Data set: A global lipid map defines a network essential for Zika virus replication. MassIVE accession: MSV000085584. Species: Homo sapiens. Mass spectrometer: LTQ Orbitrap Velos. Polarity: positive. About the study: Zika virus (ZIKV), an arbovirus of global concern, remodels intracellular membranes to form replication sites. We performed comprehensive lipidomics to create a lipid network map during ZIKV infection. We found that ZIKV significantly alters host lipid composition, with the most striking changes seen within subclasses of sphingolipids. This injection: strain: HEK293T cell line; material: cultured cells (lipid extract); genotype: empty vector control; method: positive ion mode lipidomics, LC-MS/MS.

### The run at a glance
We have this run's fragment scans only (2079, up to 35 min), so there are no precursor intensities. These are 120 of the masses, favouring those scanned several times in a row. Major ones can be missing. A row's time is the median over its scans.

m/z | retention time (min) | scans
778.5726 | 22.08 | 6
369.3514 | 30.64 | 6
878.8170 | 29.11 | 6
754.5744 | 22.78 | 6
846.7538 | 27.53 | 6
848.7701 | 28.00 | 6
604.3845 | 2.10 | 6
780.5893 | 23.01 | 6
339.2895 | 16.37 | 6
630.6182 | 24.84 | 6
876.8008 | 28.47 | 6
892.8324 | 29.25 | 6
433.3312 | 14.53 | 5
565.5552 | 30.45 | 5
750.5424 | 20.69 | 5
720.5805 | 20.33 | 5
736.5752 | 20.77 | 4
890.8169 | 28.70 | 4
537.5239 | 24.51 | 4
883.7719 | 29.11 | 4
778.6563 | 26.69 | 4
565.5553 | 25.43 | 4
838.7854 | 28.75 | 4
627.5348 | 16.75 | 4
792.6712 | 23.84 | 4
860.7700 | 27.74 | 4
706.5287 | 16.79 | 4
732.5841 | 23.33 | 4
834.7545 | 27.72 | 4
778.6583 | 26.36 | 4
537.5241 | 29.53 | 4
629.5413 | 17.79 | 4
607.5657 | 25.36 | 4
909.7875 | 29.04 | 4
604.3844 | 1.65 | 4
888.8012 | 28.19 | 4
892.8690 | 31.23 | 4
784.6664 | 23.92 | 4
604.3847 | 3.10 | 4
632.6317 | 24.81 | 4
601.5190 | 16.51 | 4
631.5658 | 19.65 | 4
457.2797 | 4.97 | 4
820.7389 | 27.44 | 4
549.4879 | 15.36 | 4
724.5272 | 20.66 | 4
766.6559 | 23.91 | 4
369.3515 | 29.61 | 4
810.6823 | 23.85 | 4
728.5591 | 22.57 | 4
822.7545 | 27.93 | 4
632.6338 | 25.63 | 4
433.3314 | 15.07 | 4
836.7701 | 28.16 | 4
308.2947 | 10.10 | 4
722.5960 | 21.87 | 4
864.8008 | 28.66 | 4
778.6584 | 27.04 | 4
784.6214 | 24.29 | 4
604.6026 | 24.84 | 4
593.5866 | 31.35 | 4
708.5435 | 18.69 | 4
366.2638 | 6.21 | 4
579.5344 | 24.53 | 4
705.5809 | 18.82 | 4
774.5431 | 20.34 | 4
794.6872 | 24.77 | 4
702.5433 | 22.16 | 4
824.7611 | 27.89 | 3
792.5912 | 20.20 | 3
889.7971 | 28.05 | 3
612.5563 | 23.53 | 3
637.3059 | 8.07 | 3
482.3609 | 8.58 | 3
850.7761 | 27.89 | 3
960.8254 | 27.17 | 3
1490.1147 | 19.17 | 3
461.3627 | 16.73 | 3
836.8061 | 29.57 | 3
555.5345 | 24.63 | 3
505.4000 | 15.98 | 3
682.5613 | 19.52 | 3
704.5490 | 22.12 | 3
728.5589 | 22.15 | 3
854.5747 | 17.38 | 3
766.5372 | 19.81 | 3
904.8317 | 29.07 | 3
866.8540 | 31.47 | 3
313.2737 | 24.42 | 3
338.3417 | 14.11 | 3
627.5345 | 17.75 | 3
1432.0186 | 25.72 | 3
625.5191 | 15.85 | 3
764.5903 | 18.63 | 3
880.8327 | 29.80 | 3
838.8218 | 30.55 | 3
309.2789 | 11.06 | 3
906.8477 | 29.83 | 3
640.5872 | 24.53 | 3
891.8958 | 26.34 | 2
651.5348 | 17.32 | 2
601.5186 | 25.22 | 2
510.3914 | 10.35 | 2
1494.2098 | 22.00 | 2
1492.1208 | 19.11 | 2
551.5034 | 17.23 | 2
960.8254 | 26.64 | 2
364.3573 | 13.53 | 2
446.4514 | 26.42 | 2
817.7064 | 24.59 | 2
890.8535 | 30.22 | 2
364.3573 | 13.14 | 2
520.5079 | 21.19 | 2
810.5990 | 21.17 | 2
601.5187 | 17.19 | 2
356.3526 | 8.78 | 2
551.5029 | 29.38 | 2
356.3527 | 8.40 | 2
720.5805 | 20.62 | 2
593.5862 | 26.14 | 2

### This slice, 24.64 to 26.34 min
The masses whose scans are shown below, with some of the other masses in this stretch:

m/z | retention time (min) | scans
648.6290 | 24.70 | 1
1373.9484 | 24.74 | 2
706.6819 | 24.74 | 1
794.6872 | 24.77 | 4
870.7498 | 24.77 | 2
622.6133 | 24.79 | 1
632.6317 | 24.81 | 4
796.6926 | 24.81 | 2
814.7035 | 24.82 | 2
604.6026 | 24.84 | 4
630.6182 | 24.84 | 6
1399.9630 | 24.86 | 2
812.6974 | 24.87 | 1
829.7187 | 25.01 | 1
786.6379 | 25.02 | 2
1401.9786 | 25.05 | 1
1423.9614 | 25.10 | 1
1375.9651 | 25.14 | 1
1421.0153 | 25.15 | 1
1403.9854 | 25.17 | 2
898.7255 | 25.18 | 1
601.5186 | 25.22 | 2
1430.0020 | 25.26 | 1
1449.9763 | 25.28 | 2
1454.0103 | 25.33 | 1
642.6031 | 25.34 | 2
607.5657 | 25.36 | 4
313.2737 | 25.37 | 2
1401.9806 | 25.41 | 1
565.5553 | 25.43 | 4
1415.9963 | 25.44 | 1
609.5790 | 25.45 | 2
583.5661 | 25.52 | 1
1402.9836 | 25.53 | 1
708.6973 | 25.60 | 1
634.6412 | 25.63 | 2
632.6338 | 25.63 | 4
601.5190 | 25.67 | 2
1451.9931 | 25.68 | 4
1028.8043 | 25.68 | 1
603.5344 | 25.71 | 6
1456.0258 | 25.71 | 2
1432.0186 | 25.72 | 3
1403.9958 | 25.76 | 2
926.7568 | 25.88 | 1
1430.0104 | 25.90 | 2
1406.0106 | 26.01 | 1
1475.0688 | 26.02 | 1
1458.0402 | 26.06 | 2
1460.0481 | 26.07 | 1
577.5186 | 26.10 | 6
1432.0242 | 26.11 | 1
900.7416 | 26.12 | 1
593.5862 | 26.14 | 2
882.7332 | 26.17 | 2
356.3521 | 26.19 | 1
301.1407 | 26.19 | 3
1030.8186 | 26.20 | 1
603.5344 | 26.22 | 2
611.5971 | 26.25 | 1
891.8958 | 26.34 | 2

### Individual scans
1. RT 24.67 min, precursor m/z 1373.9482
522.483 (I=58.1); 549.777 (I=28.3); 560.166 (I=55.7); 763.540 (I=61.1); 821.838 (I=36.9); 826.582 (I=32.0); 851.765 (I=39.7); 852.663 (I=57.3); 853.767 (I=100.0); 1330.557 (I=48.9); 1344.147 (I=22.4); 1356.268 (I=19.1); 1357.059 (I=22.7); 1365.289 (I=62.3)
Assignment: Ion formula probably C75H139O17P2+. Another ion of the same compound would help confirm this.

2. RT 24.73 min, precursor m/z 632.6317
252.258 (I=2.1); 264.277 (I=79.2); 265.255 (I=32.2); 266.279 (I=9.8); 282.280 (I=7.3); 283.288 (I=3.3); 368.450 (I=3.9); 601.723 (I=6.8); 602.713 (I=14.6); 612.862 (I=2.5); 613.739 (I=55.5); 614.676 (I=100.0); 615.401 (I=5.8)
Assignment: Ion formula C42H82NO2+; adduct and structure open. A better scan would help confirm this. Much of the strong signal is not assigned to this ion.

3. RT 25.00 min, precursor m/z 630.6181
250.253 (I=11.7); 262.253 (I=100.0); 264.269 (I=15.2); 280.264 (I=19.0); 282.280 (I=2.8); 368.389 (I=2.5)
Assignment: Ion formula C42H80NO2+; adduct and structure open. Likely class: Fatty Acyls.
Peaks:
  250.253 C17H32N+
  262.253 C18H32N+
  264.269 C18H34N+
  280.264 C18H34NO+

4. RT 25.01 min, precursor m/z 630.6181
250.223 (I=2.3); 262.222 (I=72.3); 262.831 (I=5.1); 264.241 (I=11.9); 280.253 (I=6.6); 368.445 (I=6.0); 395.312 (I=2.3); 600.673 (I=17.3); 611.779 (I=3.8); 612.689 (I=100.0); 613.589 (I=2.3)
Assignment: Reads as inorganic or metal-containing ion.

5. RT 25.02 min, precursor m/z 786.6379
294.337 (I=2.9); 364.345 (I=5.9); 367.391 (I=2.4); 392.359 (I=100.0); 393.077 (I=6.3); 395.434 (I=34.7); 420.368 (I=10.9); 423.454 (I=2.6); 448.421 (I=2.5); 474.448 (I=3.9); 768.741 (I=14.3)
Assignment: Ion formula C45H89NO7P+; adduct and structure open. Likely class: Glycerophospholipids. A better scan would help confirm this.

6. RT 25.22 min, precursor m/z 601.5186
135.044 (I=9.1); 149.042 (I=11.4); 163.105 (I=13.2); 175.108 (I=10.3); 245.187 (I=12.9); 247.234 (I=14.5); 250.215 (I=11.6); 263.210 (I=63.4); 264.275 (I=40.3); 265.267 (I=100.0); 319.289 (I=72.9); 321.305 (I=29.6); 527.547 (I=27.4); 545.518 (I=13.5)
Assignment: Ion formula probably C39H69O4+. A better scan would help confirm this. Much of the strong signal is not assigned to this ion.

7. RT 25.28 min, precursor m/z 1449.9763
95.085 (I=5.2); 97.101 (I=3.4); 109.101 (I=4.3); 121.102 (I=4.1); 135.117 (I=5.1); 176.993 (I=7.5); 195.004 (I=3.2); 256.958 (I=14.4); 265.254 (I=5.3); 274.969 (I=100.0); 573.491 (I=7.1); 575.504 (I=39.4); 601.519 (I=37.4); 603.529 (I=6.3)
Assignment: Ion formula probably C79H144NaO17P2+.
Peaks:
  95.085 C7H11+
  109.101 C8H13+
  121.102 C9H13+
  135.117 C10H15+
  176.993 C3H7NaO5P+
  256.958 C3H8NaO8P2+
  274.969 C3H10NaO9P2+

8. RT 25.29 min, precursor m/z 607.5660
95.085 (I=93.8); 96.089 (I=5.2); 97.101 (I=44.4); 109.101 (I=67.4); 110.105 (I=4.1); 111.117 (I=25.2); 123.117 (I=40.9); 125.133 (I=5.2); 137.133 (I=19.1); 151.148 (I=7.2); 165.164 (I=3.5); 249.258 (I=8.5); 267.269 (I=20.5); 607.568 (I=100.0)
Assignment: Ion formula C39H75O4+; adduct and structure open. Likely class: Glycerolipids.
Peaks:
  95.085 C7H11+
  97.101 C7H13+
  109.101 C8H13+
  111.117 C8H15+
  123.117 C9H15+
  125.133 C9H17+
  137.133 C10H17+
  151.148 C11H19+
  249.258 C18H33+
  267.269 C18H35O+
  607.568 C39H75O4+ precursor

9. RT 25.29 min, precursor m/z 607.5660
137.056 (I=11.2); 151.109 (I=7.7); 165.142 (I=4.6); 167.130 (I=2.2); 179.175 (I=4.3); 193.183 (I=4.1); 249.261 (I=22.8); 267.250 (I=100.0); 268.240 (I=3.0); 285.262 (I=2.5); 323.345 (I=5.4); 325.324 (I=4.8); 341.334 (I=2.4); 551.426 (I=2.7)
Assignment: Ion formula C39H75O4+; adduct and structure open. A better scan would help confirm this.

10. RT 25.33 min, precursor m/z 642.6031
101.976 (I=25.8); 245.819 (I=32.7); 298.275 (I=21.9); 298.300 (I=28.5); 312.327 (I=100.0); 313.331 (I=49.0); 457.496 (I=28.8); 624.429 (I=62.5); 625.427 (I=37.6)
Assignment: Ion formula C39H80NO5+; adduct and structure open.

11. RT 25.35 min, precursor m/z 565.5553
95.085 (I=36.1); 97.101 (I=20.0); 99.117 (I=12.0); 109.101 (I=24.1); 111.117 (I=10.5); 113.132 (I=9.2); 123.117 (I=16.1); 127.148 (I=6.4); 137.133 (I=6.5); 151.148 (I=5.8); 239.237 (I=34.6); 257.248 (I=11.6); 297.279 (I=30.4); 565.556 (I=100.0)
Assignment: Tentative formulas, best first: C37H73O3+, score 0.88. Top candidate: [M+H]+ of C37H72O3. Assuming C37H73O3+: peaks explained: 297.279 C19H37O2+, 257.248 C16H33O2+, 239.237 C16H31O+, 151.148 C11H19+, 137.133 C10H17+, 127.148 C9H19+, 123.117 C9H15+, 113.132 C8H17+, 111.117 C8H15+, 109.101 C8H13+, 99.117 C7H15+, 97.101 C7H13+, 95.085 C7H11+. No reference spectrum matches.

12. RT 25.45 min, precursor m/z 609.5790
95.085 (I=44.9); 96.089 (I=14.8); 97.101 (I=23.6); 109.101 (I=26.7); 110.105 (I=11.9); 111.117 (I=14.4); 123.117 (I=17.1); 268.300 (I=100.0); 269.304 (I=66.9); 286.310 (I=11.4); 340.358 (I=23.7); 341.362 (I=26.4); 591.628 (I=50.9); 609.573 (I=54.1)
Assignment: By mass alone: 123.117 C9H15+, 111.117 C8H15+, 109.101 C8H13+, 97.101 C7H13+, 95.085 C7H11+. Formula: undetermined. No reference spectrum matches.

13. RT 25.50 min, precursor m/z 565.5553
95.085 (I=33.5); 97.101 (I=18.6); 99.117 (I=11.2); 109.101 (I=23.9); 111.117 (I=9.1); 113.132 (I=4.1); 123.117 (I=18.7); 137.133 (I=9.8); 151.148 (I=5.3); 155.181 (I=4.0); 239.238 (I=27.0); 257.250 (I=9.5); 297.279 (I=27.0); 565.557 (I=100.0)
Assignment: Tentative formulas, best first: C37H73O3+, score 0.85. Top candidate: [M+H]+ of C37H72O3. Assuming C37H73O3+: assigned ions: 297.279 C19H37O2+, 239.238 C16H31O+, 151.148 C11H19+, 137.133 C10H17+, 123.117 C9H15+, 113.132 C8H17+, 111.117 C8H15+, 109.101 C8H13+, 99.117 C7H15+, 97.101 C7H13+, 95.085 C7H11+. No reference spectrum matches.

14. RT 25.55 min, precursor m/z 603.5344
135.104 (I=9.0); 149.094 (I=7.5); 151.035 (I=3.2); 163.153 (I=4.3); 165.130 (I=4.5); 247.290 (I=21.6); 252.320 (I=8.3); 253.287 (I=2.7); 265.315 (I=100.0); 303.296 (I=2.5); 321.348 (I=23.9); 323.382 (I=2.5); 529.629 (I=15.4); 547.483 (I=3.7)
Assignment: Ion formula C39H71O4+; adduct and structure open. A better scan would help confirm this. Much of the strong signal is not assigned to this ion.

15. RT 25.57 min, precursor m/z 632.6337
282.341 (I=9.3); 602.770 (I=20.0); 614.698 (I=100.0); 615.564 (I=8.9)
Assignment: Reads as inorganic or metal-containing ion.

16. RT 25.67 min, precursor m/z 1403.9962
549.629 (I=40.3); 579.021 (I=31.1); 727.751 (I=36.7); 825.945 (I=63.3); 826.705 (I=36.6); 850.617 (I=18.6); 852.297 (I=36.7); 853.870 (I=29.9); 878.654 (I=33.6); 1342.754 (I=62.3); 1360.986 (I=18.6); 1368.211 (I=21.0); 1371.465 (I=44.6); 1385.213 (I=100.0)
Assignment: Ion formula probably C77H145O17P2+. Another ion of the same compound would help confirm this.

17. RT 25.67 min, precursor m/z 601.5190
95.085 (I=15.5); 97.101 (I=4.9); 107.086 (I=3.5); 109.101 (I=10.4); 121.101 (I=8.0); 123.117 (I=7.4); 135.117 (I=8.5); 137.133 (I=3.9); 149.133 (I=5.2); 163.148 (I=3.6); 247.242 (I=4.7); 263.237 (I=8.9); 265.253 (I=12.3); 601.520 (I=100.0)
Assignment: Likely formula C39H70O5 ([M+H-H2O]+, ion C39H69O4+).
Peaks:
  95.085 C7H11+
  97.101 C7H13+
  107.086 C8H11+
  109.101 C8H13+
  121.101 C9H13+
  123.117 C9H15+
  135.117 C10H15+
  137.133 C10H17+
  149.133 C11H17+
  163.148 C12H19+
  247.242 C18H31+
  263.237 C18H31O+
  265.253 C18H33O+
  601.520 C39H69O4+ precursor

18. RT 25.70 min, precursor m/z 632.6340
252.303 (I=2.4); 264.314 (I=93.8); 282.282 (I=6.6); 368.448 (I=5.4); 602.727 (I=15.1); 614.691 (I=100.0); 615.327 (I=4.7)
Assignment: Reads as inorganic or metal-containing ion.

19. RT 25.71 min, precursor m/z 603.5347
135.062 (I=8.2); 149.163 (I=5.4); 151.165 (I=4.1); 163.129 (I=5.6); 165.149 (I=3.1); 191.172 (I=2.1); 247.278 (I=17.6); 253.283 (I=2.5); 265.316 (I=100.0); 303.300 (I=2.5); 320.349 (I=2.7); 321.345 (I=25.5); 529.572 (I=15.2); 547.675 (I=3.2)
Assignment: Ion formula probably C39H71O4+. Much of the strong signal is not assigned to this ion.

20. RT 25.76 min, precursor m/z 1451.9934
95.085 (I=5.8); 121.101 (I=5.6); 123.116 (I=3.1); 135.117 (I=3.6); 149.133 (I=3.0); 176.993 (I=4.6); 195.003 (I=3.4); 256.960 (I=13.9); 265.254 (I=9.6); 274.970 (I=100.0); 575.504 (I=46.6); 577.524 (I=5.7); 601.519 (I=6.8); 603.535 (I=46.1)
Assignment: Likely formula C79H146O17P2 ([M+Na]+, ion C79H146NaO17P2+). Likely class: Glycerophospholipids.
Peaks:
  95.085 C7H11+
  121.101 C9H13+
  176.993 C3H7NaO5P+
  256.960 C3H8NaO8P2+
  265.254 C18H33O+
  274.970 C3H10NaO9P2+

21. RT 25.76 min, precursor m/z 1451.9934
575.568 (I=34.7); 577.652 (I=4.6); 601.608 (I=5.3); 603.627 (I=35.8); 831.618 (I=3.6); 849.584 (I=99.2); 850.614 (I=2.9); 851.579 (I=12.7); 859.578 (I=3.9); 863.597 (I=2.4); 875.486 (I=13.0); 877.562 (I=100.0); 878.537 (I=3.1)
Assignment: Ion formula probably C79H146NaO17P2+. A better scan would help confirm this. Much of the strong signal is not assigned to this ion.

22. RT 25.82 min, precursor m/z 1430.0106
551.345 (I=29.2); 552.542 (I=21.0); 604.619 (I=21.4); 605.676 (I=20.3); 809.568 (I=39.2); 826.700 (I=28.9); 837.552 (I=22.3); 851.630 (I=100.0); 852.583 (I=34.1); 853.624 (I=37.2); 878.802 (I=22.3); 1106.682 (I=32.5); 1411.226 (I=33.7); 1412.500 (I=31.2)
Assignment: Ion formula probably C79H147O17P2+. Another ion of the same compound would help confirm this. Much of the strong signal is not assigned to this ion.

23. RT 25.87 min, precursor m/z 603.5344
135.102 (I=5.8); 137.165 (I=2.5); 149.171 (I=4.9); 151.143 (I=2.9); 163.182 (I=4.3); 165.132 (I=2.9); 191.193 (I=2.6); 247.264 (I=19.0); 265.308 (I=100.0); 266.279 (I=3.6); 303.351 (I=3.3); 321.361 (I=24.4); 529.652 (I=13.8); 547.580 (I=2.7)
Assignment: Ion formula probably C39H71O4+. Much of the strong signal is not assigned to this ion.

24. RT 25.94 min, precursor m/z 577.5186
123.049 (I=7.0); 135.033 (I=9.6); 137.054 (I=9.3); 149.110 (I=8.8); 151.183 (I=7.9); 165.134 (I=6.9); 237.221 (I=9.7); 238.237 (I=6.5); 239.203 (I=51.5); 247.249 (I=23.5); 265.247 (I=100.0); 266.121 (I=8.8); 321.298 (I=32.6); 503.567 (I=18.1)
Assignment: Ion formula probably C37H69O4+.

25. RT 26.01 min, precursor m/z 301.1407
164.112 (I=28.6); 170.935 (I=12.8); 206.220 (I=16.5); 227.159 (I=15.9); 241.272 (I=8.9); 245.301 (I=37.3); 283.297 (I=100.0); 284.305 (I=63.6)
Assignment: Ion formula probably C16H22NaO4+.

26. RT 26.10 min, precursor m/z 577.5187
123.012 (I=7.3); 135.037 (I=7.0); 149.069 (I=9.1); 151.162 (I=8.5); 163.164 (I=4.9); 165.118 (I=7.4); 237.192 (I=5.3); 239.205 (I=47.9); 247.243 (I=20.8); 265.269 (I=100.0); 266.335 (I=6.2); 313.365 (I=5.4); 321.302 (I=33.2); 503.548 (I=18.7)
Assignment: Ion formula C37H69O4+; adduct and structure open. A better scan would help confirm this. Much of the strong signal is not assigned to this ion.

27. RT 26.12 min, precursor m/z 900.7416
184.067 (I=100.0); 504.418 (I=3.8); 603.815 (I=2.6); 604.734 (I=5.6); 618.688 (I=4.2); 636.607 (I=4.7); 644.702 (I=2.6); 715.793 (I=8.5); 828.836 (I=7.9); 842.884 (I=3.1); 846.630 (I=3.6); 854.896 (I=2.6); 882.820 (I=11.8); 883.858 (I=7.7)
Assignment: Ion formula probably C52H103NO8P+.

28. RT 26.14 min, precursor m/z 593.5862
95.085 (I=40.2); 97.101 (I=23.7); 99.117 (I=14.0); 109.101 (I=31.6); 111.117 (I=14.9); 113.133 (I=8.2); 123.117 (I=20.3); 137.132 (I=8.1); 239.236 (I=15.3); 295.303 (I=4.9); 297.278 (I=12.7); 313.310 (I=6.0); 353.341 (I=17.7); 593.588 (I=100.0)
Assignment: Ion formula probably C39H77O3+. Another ion of the same compound would help confirm this.
Peaks:
  95.085 C7H11+
  97.101 C7H13+
  99.117 C7H15+
  109.101 C8H13+
  111.117 C8H15+
  113.133 C8H17+
  123.117 C9H15+
  137.132 C10H17+
  239.236 C16H31O+
  313.310 C20H41O2+
  353.341 C23H45O2+
  593.588 C39H77O3+ precursor

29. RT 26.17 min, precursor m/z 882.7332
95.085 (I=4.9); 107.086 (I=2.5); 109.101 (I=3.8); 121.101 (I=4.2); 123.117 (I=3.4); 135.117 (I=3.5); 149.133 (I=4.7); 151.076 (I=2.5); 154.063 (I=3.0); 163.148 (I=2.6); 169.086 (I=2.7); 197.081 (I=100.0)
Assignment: [M+NH4]+ of C59H92O4, probably Ubiquinol, COc1c(O)c(C)c(CC=C(C)CCC=C(C)CCC=C(C)CCC=C(C)CCC=C(C)CCC=C(C)CCC=C(C)CCC=C(C)CCC=C(C)CCC=C(C)C)c(O)c1OC. Likely class: Prenol lipids.
Possible structures for C59H92O4 [M+NH4]+ (probability):
  Ubiquinol, COc1c(O)c(C)c(CC=C(C)CCC=C(C)CCC=C(C)CCC=C(C)CCC=C(C)CCC=C(C)CCC=C(C)CCC=C(C)CCC=C(C)CCC=C(C)C)c(O)c1OC, p=73%
  not listed, p=27%
Peaks:
  95.085 C7H11+
  121.101 C9H13+
  149.133 C11H17+
  197.081 C10H13O4+ (*Cc1c(C)c(O)c(OC)c(OC)c1O)

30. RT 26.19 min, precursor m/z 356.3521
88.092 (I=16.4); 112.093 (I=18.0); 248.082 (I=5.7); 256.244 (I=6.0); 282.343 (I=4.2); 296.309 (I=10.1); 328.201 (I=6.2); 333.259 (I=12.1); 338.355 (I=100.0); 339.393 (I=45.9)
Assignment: Ion formula probably C22H46NO2+.

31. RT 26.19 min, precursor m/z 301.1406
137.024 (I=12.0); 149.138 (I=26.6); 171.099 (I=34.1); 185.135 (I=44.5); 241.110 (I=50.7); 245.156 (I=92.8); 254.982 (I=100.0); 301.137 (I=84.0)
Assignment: Ion formula probably C16H22NaO4+. A better scan would help confirm this.

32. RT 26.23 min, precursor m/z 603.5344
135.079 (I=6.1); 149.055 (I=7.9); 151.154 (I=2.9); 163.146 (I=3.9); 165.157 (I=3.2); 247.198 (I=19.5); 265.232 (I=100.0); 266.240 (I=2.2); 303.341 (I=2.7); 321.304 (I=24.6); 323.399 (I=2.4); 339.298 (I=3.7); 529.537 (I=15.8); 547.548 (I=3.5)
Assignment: Ion formula probably C39H71O4+. Much of the strong signal is not assigned to this ion.

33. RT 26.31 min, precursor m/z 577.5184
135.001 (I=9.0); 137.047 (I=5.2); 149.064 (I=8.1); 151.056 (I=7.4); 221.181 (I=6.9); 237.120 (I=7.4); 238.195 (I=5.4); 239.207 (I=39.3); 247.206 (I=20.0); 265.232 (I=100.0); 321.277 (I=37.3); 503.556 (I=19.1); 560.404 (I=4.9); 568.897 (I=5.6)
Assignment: Ion formula C37H69O4+; adduct and structure open. A better scan would help confirm this.

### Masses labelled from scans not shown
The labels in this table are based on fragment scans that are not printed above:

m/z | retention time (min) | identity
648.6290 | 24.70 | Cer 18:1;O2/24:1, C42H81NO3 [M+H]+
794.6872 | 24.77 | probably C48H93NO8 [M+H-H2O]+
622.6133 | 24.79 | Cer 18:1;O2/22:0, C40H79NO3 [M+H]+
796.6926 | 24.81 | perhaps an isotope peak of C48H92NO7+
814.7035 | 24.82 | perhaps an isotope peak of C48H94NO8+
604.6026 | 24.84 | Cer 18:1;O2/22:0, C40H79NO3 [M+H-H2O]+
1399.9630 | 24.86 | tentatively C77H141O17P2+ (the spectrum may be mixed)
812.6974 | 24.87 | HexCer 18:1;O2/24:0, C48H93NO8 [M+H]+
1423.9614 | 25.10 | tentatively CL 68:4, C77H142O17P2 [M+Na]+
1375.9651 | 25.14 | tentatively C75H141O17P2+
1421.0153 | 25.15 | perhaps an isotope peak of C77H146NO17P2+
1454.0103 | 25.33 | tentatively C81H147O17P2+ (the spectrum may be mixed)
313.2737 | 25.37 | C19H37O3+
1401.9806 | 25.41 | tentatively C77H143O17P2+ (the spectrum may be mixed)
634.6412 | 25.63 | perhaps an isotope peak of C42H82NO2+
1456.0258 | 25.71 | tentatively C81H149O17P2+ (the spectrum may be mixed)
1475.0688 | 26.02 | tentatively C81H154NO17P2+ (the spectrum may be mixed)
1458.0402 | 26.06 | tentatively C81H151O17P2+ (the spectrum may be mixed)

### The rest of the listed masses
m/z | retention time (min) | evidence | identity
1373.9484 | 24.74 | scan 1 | tentatively C75H139O17P2+
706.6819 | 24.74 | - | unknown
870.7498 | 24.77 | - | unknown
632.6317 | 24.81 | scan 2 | probably C42H82NO2+ (the spectrum may be mixed)
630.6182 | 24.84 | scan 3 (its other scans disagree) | C42H80NO2+
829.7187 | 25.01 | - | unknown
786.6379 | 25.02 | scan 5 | probably C45H89NO7P+
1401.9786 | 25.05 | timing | probably [M+H]+ of the molecule that gives 1423.9614 (tentatively CL 68:4)
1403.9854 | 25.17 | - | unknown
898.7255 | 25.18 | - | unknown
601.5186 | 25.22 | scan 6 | tentatively C39H69O4+ (the spectrum may be mixed)
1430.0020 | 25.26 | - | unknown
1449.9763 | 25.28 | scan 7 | tentatively C79H144NaO17P2+
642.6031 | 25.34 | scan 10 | probably C39H80NO5+
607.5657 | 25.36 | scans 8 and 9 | C39H75O4+
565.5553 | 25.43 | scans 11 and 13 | unknown
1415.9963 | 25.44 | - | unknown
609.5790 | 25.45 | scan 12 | unknown
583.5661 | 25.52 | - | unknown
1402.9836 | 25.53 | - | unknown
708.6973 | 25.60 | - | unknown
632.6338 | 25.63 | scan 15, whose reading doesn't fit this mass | unknown
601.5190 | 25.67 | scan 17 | probably C39H70O5 [M+H-H2O]+
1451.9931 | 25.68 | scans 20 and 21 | probably C79H146O17P2 [M+Na]+
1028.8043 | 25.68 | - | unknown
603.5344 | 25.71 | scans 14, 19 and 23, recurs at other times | probably C39H71O4+ (the spectrum may be mixed) (perhaps background, or a peak's tail)
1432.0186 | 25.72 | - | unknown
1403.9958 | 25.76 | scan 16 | tentatively C77H145O17P2+
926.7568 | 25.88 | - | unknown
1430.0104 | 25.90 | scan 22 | tentatively C79H147O17P2+ (the spectrum may be mixed)
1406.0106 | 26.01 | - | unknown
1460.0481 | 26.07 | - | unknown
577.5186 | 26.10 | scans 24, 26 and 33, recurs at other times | tentatively C37H69O4+ (perhaps background, or a peak's tail)
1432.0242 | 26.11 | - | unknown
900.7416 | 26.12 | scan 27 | tentatively C52H103NO8P+
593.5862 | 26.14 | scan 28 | tentatively C39H77O3+
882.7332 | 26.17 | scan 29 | likely Ubiquinol, C59H92O4 [M+NH4]+
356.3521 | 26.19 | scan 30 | tentatively C22H46NO2+
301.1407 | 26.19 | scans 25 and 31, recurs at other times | tentatively C16H22NaO4+ (perhaps background, or a peak's tail)
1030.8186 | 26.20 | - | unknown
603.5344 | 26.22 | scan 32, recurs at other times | tentatively C39H71O4+ (the spectrum may be mixed) (perhaps background, or a peak's tail)
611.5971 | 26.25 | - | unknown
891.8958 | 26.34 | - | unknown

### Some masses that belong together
- At 25.10 min, 2 masses probably come from one molecule, tentatively CL 68:4 (C77H142O17P2): 1423.9614 [M+Na]+ and 1401.9786 [M+H]+.